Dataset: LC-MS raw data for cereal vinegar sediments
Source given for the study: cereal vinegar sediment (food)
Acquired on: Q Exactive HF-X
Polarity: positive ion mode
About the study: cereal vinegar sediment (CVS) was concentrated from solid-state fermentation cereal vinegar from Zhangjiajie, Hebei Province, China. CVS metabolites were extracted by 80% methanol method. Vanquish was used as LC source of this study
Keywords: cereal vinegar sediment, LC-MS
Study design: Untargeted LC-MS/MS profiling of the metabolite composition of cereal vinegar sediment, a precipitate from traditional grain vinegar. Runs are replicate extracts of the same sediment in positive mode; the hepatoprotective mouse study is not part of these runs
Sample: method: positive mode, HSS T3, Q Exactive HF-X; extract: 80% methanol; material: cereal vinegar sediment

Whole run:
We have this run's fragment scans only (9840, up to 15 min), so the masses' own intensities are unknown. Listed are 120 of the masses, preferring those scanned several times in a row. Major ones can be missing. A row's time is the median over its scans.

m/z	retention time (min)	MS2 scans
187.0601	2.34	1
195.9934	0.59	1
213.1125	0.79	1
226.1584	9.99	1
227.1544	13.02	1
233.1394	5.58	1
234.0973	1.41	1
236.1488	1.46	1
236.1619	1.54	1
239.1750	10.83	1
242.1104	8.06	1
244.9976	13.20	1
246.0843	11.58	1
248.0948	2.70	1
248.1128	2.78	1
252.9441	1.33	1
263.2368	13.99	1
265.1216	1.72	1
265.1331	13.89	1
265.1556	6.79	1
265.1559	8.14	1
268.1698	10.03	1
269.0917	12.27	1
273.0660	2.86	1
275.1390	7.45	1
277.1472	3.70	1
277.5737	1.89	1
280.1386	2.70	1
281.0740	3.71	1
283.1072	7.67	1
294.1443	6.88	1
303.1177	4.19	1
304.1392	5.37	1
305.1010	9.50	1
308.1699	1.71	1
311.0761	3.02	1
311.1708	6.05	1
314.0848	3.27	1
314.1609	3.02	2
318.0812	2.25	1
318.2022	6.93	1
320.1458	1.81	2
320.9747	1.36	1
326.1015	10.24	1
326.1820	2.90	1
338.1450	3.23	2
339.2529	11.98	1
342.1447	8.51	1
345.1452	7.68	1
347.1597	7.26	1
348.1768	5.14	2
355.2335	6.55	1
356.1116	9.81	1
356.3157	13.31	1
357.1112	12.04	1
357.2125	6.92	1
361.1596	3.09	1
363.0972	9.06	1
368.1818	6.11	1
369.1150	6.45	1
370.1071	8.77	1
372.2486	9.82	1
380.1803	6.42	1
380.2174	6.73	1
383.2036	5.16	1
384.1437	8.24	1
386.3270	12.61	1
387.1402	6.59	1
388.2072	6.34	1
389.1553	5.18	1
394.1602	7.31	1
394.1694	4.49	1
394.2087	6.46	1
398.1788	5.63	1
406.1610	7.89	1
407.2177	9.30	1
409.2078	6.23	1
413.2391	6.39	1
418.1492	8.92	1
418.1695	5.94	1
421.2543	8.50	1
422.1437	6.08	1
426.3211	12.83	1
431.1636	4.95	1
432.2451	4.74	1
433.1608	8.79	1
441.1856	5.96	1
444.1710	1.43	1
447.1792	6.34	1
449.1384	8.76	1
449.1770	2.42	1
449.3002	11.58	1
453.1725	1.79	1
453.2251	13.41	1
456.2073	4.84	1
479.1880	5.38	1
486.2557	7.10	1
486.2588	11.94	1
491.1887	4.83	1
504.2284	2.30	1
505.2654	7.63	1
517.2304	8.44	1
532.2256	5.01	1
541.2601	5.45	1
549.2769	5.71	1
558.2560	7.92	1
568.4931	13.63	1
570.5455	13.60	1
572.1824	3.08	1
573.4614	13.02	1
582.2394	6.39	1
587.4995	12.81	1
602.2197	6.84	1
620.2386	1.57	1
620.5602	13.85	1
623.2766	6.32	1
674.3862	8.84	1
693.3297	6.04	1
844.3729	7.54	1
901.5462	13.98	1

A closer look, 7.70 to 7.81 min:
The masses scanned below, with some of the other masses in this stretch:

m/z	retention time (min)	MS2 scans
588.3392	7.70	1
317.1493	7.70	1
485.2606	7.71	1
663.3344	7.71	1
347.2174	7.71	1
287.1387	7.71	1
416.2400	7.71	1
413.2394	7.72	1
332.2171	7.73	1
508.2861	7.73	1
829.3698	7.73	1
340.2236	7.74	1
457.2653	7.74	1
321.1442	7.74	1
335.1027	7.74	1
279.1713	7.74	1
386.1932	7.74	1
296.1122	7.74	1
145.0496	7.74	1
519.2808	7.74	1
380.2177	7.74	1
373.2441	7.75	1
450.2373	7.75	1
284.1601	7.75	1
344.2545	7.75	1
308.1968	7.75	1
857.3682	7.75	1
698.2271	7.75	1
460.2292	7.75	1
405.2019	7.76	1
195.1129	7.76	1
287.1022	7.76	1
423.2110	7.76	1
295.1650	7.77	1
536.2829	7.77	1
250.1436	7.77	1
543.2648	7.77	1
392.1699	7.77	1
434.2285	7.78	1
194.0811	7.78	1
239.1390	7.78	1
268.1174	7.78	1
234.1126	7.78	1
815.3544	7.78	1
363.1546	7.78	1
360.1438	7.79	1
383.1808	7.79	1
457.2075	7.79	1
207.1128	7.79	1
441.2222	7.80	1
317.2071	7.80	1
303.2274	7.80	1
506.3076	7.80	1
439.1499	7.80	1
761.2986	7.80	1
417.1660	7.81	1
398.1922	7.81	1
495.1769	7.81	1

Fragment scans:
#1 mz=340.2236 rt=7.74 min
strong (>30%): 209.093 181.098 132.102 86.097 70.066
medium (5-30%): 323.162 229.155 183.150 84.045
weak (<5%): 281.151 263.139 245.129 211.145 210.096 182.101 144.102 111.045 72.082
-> Best ion formula, uncertain: C17H30N3O4+.
Peak assignments:
- 70.066 = C4H8N+
- 84.045 = C4H6NO+
- 86.097 = C5H12N+
- 132.102 = C6H14NO2+
- 144.102 = C7H14NO2+
- 181.098 = C9H13N2O2+
- 183.150 = C10H19N2O+
- 209.093 = C10H13N2O3+
- 229.155 = C11H21N2O3+
- 263.139 = C14H19N2O3+
- 281.151 = C14H21N2O4+ (loss of C3H9N)

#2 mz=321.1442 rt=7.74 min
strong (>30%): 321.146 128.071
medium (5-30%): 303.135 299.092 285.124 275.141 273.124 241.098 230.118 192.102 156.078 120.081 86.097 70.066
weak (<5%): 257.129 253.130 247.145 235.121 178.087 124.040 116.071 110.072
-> Composition C16H21N2O5+; not identified further.
Peak assignments:
- 70.066 = C4H8N+
- 86.097 = C5H12N+
- 116.071 = C5H10NO2+
- 120.081 = C8H10N+
- 124.040 = C6H6NO2+
- 128.071 = C6H10NO2+
- 178.087 = C10H12NO2+
- 192.102 = C11H14NO2+
- 230.118 = C14H16NO2+ (loss of C2H5NO3)
- 241.098 = C14H13N2O2+
- 257.129 = C15H17N2O2+ (loss of CH2O2 + H2O)
- 273.124 = C15H17N2O3+ (loss of CH4O2)
- 275.141 = C15H19N2O3+ (loss of CH2O2)
- 285.124 = C16H17N2O3+ (loss of 2 H2O)
- 303.135 = C16H19N2O4+ (loss of H2O)
- 321.146 = C16H21N2O5+ (precursor)

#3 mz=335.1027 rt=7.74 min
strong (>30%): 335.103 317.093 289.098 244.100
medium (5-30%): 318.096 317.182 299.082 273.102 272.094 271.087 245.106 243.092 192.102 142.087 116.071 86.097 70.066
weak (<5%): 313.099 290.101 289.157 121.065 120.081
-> Likely formula C19H14N2O4 ([M+H]+, ion C19H15N2O4+).
Peak assignments:
- 121.065 = C8H9O+
- 243.092 = C17H11N2+ (loss of C2H4O4)
- 244.100 = C17H12N2+•
- 271.087 = C18H11N2O+ (loss of CH2O2 + H2O)
- 289.098 = C18H13N2O2+ (loss of CH2O2)
- 317.093 = C19H13N2O3+ (loss of H2O)
- 335.103 = C19H15N2O4+ (precursor)

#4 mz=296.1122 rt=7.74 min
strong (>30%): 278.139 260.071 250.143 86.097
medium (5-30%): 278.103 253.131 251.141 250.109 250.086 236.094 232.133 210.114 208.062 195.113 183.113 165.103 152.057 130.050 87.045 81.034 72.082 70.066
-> Composition C14H18NO6+; not identified further. This scan alone may not settle the call.

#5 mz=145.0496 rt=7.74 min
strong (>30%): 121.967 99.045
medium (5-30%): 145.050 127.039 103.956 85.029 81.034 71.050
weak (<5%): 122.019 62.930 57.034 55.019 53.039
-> Composition C6H9O4+; not identified further.
Peak assignments:
- 53.039 = C4H5+ (loss of C2H4O4)
- 71.050 = C4H7O+ (loss of C2H2O3)
- 81.034 = C5H5O+ (loss of CH2O2 + H2O)
- 85.029 = C4H5O2+ (loss of C2H4O2)
- 99.045 = C5H7O2+ (loss of CH2O2)
- 127.039 = C6H7O3+ (loss of H2O)
- 145.050 = C6H9O4+ (precursor)

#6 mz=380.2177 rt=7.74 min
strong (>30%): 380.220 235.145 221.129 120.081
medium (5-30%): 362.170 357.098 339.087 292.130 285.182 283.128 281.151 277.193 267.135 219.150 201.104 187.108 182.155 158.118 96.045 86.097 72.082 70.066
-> Likely formula C19H29N3O5 ([M+H]+, ion C19H30N3O5+).
Peak assignments:
- 70.066 = C4H8N+
- 72.082 = C4H10N+
- 86.097 = C5H12N+
- 96.045 = C5H6NO+
- 120.081 = C8H10N+
- 158.118 = C8H16NO2+
- 182.155 = C11H20NO+
- 187.108 = C8H15N2O3+
- 201.104 = C12H13N2O+
- 219.150 = C13H19N2O+
- 221.129 = C12H17N2O2+
- 235.145 = C13H19N2O2+
- 267.135 = C13H19N2O4+
- 277.193 = C16H25N2O2+
- 281.151 = C14H21N2O4+ (loss of C5H9NO)
- 285.182 = C14H25N2O4+ (loss of C5H5NO)
- 292.130 = C14H18N3O4+ (loss of C5H12O)
- 380.220 = C19H30N3O5+ (precursor)

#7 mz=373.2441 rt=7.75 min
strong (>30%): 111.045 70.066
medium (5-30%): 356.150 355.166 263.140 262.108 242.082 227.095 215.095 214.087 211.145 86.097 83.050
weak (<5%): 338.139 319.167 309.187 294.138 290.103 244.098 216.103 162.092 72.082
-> Composition C17H33N4O5+; not identified further. Another ion of the same compound would help confirm this.
Peak assignments:
- 70.066 = C4H8N+
- 72.082 = C4H10N+
- 83.050 = C5H7O+
- 86.097 = C5H12N+
- 111.045 = C6H7O2+
- 211.145 = C11H19N2O2+
- 263.140 = C14H19N2O3+

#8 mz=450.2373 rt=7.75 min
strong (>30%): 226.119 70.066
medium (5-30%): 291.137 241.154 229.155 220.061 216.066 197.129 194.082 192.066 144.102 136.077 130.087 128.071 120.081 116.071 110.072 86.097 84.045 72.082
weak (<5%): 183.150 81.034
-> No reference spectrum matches. No confident formula. By mass alone: 144.102 C7H14NO2+, 136.077 C8H10NO+, 130.087 C6H12NO2+, 128.071 C6H10NO2+, 120.081 C8H10N+, 116.071 C5H10NO2+, 110.072 C5H8N3+, 86.097 C5H12N+, 84.045 C4H6NO+, 72.082 C4H10N+, 70.066 C4H8N+. Possible markers: 86.097 (leucine or isoleucine immonium), 70.066 (proline immonium).

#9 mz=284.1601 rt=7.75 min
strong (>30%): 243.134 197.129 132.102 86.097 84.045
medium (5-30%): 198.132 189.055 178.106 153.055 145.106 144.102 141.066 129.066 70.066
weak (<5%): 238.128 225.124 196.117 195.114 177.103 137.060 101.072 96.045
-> Best ion formula, uncertain: C13H22N3O4+. Another ion of the same compound would help confirm this.
Peak assignments:
- 70.066 = C4H8N+
- 84.045 = C4H6NO+
- 86.097 = C5H12N+
- 129.066 = C5H9N2O2+
- 132.102 = C6H14NO2+
- 137.060 = C8H9O2+
- 141.066 = C6H9N2O2+
- 144.102 = C7H14NO2+
- 153.055 = C8H9O3+
- 197.129 = C10H17N2O2+ (loss of C3H5NO2)
- 225.124 = C11H17N2O3+ (loss of C2H5NO)
- 243.134 = C11H19N2O4+ (loss of C2H3N)

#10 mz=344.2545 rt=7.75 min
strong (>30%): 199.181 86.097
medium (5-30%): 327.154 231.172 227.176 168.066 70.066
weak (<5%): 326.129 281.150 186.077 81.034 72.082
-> Likely formula C17H33N3O4 ([M+H]+, ion C17H34N3O4+).
Candidates for C17H33N3O4 [M+H]+, with the chance of each:
- Ile-Ile-Val, CCC(C)C(N)C(=O)NC(C(=O)NC(C(=O)O)C(C)C)C(C)CC 0.18
- Leu-Ile-Val, CCC(C)C(NC(=O)C(N)CC(C)C)C(=O)NC(C(=O)O)C(C)C 0.07
- Ile-Leu-Val, CCC(C)C(N)C(=O)NC(CC(C)C)C(=O)NC(C(=O)O)C(C)C 0.07
- Leu-Leu-Val, CC(C)CC(N)C(=O)NC(CC(C)C)C(=O)NC(C(=O)O)C(C)C 0.05
- something else 0.63
Peak assignments:
- 70.066 = C4H8N+
- 86.097 = C5H12N+
- 168.066 = C8H10NO3+
- 199.181 = C11H23N2O+
- 227.176 = C12H23N2O2+
- 231.172 = C11H23N2O3+

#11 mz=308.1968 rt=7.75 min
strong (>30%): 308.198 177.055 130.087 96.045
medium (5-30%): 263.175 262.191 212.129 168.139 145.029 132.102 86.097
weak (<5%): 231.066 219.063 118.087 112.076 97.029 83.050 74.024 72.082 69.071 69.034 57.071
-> Best ion formula, uncertain: C16H26N3O3+.
Peak assignments:
- 57.071 = C4H9+
- 69.034 = C4H5O+
- 72.082 = C4H10N+
- 74.024 = C2H4NO2+
- 83.050 = C5H7O+
- 86.097 = C5H12N+
- 96.045 = C5H6NO+
- 130.087 = C6H12NO2+
- 132.102 = C6H14NO2+
- 145.029 = C9H5O2+
- 168.139 = C10H18NO+
- 177.055 = C10H9O3+
- 212.129 = C11H18NO3+ (loss of C5H8N2)
- 308.198 = C16H26N3O3+ (precursor)

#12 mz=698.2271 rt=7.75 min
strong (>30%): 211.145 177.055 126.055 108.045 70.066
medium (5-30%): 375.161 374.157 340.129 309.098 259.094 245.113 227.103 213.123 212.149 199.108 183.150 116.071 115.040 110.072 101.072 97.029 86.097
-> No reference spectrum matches. No confident formula. By mass alone: 126.055 C6H8NO2+, 116.071 C5H10NO2+, 115.040 C5H7O3+, 110.072 C5H8N3+, 108.045 C6H6NO+, 101.072 C4H9N2O+, 97.029 C5H5O2+, 86.097 C5H12N+, 70.066 C4H8N+. Possible markers: 70.066 (proline immonium).

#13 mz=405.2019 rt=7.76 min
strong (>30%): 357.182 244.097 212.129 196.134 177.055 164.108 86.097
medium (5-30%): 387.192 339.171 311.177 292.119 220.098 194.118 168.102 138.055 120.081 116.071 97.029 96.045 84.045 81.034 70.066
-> Composition C21H29N2O6+; not identified further.
Peak assignments:
- 70.066 = C4H8N+
- 81.034 = C5H5O+
- 84.045 = C4H6NO+
- 86.097 = C5H12N+
- 96.045 = C5H6NO+
- 97.029 = C5H5O2+
- 116.071 = C5H10NO2+
- 120.081 = C8H10N+
- 138.055 = C7H8NO2+
- 164.108 = C10H14NO+
- 168.102 = C9H14NO2+
- 177.055 = C10H9O3+
- 194.118 = C11H16NO2+
- 196.134 = C11H18NO2+
- 212.129 = C11H18NO3+
- 220.098 = C12H14NO3+
- 244.097 = C14H14NO3+
- 292.119 = C15H18NO5+
- 311.177 = C19H23N2O2+ (loss of C2H6O4)
- 339.171 = C20H23N2O3+
- 357.182 = C20H25N2O4+ (loss of CH4O2)

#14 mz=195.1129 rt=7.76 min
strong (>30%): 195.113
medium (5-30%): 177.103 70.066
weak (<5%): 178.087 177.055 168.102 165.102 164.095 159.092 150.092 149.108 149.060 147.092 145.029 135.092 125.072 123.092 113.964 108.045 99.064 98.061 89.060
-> Composition C10H15N2O2+; not identified further.
Peak assignments:
- 70.066 = C4H8N+
- 98.061 = C5H8NO+ (loss of C5H7NO)
- 108.045 = C6H6NO+ (loss of C4H9NO)
- 125.072 = C6H9N2O+ (loss of C4H6O)
- 135.092 = C8H11N2+ (loss of C2H4O2)
- 147.092 = C9H11N2+ (loss of CH4O2)
- 149.060 = C9H9O2+ (loss of CH6N2)
- 149.108 = C9H13N2+ (loss of CH2O2)
- 150.092 = C9H12NO+ (loss of CH3NO)
- 159.092 = C10H11N2+ (loss of 2 H2O)
- 168.102 = C9H14NO2+ (loss of HCN)
- 177.103 = C10H13N2O+ (loss of H2O)
- 178.087 = C10H12NO2+ (loss of NH3)
- 195.113 = C10H15N2O2+ (precursor)

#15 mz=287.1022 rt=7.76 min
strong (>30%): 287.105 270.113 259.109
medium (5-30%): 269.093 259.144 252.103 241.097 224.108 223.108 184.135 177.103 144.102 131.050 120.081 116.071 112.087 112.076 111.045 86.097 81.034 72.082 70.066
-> Best ion formula, uncertain: C15H15N2O4+.
Peak assignments:
- 70.066 = C4H8N+
- 81.034 = C5H5O+
- 111.045 = C6H7O2+
- 112.076 = C6H10NO+
- 116.071 = C5H10NO2+
- 120.081 = C8H10N+
- 131.050 = C9H7O+
- 241.097 = C14H13N2O2+ (loss of CH2O2)
- 259.109 = C14H15N2O3+ (loss of CO)
- 269.093 = C15H13N2O3+ (loss of H2O)
- 287.105 = C15H15N2O4+ (precursor)

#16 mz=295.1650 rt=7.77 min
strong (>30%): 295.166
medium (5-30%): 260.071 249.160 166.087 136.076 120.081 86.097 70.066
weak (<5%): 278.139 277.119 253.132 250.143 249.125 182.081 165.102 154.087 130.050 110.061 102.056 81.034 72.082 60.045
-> Composition C15H23N2O4+; not identified further.
Peak assignments:
- 60.045 = C2H6NO+
- 70.066 = C4H8N+
- 72.082 = C4H10N+
- 81.034 = C5H5O+
- 86.097 = C5H12N+
- 102.056 = C4H8NO2+
- 110.061 = C6H8NO+
- 120.081 = C8H10N+
- 130.050 = C5H8NO3+
- 136.076 = C8H10NO+
- 154.087 = C8H12NO2+
- 166.087 = C9H12NO2+
- 182.081 = C9H12NO3+
- 249.125 = C13H17N2O3+ (loss of C2H6O)
- 249.160 = C14H21N2O2+ (loss of CH2O2)
- 253.132 = C13H19NO4+•
- 278.139 = C15H20NO4+ (loss of NH3)
- 295.166 = C15H23N2O4+ (precursor)

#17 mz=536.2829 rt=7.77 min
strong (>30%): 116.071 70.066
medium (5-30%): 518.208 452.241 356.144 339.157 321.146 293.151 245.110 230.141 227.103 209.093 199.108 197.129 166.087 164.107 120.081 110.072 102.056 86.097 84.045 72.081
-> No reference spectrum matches. No confident formula. By mass alone: 120.081 C8H10N+, 116.071 C5H10NO2+, 110.072 C5H8N3+, 102.056 C4H8NO2+, 86.097 C5H12N+, 84.045 C4H6NO+, 72.081 C4H10N+, 70.066 C4H8N+. Possible markers: 86.097 (leucine or isoleucine immonium), 70.066 (proline immonium).

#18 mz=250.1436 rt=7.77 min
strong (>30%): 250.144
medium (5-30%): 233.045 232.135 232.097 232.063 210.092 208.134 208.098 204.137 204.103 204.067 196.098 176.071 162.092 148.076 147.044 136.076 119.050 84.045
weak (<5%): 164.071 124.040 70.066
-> Composition C14H20NO3+; not identified further.
Peak assignments:
- 70.066 = C4H8N+
- 84.045 = C4H6NO+
- 119.050 = C8H7O+
- 124.040 = C6H6NO2+
- 136.076 = C8H10NO+
- 147.044 = C9H7O2+
- 148.076 = C9H10NO+
- 162.092 = C10H12NO+ (loss of C4H8O2)
- 164.071 = C9H10NO2+ (loss of C5H10O)
- 176.071 = C10H10NO2+ (loss of C4H10O)
- 196.098 = C10H14NO3+ (loss of C4H6)
- 204.103 = C12H14NO2+ (loss of C2H6O)
- 208.098 = C11H14NO3+ (loss of C3H6)
- 208.134 = C12H18NO2+ (loss of C2H2O)
- 232.135 = C14H18NO2+ (loss of H2O)
- 250.144 = C14H20NO3+ (precursor)

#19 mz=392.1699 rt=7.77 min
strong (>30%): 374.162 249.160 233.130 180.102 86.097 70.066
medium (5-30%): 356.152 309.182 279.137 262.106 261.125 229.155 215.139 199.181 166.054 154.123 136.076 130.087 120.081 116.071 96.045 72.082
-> Best ion formula, uncertain: C20H26NO7+. Another ion of the same compound would help confirm this.
Peak assignments:
- 70.066 = C4H8N+
- 72.082 = C4H10N+
- 86.097 = C5H12N+
- 96.045 = C5H6NO+
- 116.071 = C5H10NO2+
- 120.081 = C8H10N+
- 130.087 = C6H12NO2+
- 136.076 = C8H10NO+
- 154.123 = C9H16NO+
- 180.102 = C10H14NO2+
- 356.152 = C20H22NO5+ (loss of 2 H2O)
- 374.162 = C20H24NO6+ (loss of H2O)

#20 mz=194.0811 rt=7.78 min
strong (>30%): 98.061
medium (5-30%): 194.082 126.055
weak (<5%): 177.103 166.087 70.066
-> Best ion formula, uncertain: C10H12NO3+.
Peak assignments:
- 98.061 = C5H8NO+ (loss of C5H4O2)
- 126.055 = C6H8NO2+ (loss of C4H4O)
- 194.082 = C10H12NO3+ (precursor)

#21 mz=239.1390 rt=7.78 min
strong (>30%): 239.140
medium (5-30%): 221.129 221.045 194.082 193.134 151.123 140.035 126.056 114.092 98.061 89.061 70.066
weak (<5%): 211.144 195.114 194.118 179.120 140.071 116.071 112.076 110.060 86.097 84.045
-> Composition C12H19N2O3+; not identified further.
Peak assignments:
- 70.066 = C4H8N+
- 84.045 = C4H6NO+
- 86.097 = C5H12N+
- 98.061 = C5H8NO+
- 110.060 = C6H8NO+
- 112.076 = C6H10NO+
- 114.092 = C6H12NO+
- 116.071 = C5H10NO2+
- 126.056 = C6H8NO2+
- 140.035 = C6H6NO3+ (loss of C6H13N)
- 140.071 = C7H10NO2+ (loss of C5H9NO)
- 151.123 = C9H15N2+ (loss of C3H4O3)
- 193.134 = C11H17N2O+ (loss of CH2O2)
- 194.082 = C10H12NO3+ (loss of C2H7N)
- 194.118 = C11H16NO2+ (loss of CH3NO)
- 195.114 = C10H15N2O2+ (loss of C2H4O)
- 211.144 = C11H19N2O2+ (loss of CO)
- 221.129 = C12H17N2O2+ (loss of H2O)
- 239.140 = C12H19N2O3+ (precursor)

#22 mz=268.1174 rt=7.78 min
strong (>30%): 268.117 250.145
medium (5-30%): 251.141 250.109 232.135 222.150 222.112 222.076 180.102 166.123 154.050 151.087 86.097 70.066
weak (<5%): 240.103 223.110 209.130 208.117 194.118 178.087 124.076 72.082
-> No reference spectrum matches. No confident formula. Mass differences fit H2O to 250.109, CH2O2 to 222.112, C2H6O to 222.076. By mass alone: 166.123 C10H16NO+, 154.050 C7H8NO3+, 151.087 C8H11N2O+, 124.076 C7H10NO+, 86.097 C5H12N+.

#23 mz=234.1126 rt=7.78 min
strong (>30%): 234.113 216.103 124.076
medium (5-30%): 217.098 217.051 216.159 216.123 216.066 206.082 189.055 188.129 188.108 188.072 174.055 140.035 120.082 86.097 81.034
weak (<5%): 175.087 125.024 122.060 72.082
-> Composition C13H16NO3+; not identified further.
Peak assignments:
- 72.082 = C4H10N+
- 81.034 = C5H5O+
- 86.097 = C5H12N+
- 120.082 = C8H10N+
- 122.060 = C7H8NO+
- 124.076 = C7H10NO+
- 125.024 = C6H5O3+
- 140.035 = C6H6NO3+ (loss of C7H10)
- 174.055 = C10H8NO2+ (loss of C3H8O)
- 188.072 = C11H10NO2+ (loss of C2H6O)
- 188.108 = C12H14NO+ (loss of CH2O2)
- 189.055 = C11H9O3+ (loss of C2H7N)
- 206.082 = C11H12NO3+ (loss of C2H4)
- 216.103 = C13H14NO2+ (loss of H2O)
- 234.113 = C13H16NO3+ (precursor)

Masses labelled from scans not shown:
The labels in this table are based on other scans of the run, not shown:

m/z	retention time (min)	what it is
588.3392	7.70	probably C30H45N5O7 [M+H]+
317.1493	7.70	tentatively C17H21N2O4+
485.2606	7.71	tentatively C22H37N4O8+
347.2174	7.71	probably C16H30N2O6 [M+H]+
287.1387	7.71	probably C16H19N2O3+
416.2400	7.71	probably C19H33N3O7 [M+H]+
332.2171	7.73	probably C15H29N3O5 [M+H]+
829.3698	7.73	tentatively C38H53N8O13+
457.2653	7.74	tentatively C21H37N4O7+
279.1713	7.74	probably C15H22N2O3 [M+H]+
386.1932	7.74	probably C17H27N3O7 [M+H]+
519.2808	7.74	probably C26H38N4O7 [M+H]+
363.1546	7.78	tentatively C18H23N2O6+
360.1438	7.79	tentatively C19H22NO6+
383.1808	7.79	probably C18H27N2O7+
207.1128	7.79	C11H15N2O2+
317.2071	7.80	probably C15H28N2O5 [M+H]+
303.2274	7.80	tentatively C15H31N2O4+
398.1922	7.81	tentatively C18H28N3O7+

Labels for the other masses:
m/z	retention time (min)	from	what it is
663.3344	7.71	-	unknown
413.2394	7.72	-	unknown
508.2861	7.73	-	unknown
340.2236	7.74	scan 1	tentatively C17H30N3O4+
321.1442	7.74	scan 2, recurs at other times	C16H21N2O5+ (perhaps background, or a peak's tail)
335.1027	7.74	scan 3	probably C19H14N2O4 [M+H]+
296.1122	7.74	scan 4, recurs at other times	probably C14H18NO6+ (perhaps background, or a peak's tail)
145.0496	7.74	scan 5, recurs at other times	C6H9O4+ (perhaps background, or a peak's tail)
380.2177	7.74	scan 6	probably C19H29N3O5 [M+H]+
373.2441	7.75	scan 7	probably C17H33N4O5+
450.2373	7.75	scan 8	unknown
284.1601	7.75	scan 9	tentatively C13H22N3O4+
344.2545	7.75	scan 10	probably C17H33N3O4 [M+H]+
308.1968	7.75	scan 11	tentatively C16H26N3O3+
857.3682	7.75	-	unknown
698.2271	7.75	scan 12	unknown
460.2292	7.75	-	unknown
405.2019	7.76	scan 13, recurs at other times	C21H29N2O6+ (perhaps background, or a peak's tail)
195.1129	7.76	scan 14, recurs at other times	C10H15N2O2+ (perhaps background, or a peak's tail)
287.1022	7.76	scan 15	tentatively C15H15N2O4+
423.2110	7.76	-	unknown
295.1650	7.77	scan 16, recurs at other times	C15H23N2O4+ (perhaps background, or a peak's tail)
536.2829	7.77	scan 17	unknown
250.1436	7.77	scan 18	C14H20NO3+
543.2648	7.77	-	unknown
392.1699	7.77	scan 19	tentatively C20H26NO7+
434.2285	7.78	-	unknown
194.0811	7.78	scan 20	tentatively C10H12NO3+
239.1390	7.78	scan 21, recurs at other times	C12H19N2O3+ (perhaps background, or a peak's tail)
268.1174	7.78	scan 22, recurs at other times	unknown (perhaps background, or a peak's tail)
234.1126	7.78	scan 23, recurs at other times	C13H16NO3+ (perhaps background, or a peak's tail)
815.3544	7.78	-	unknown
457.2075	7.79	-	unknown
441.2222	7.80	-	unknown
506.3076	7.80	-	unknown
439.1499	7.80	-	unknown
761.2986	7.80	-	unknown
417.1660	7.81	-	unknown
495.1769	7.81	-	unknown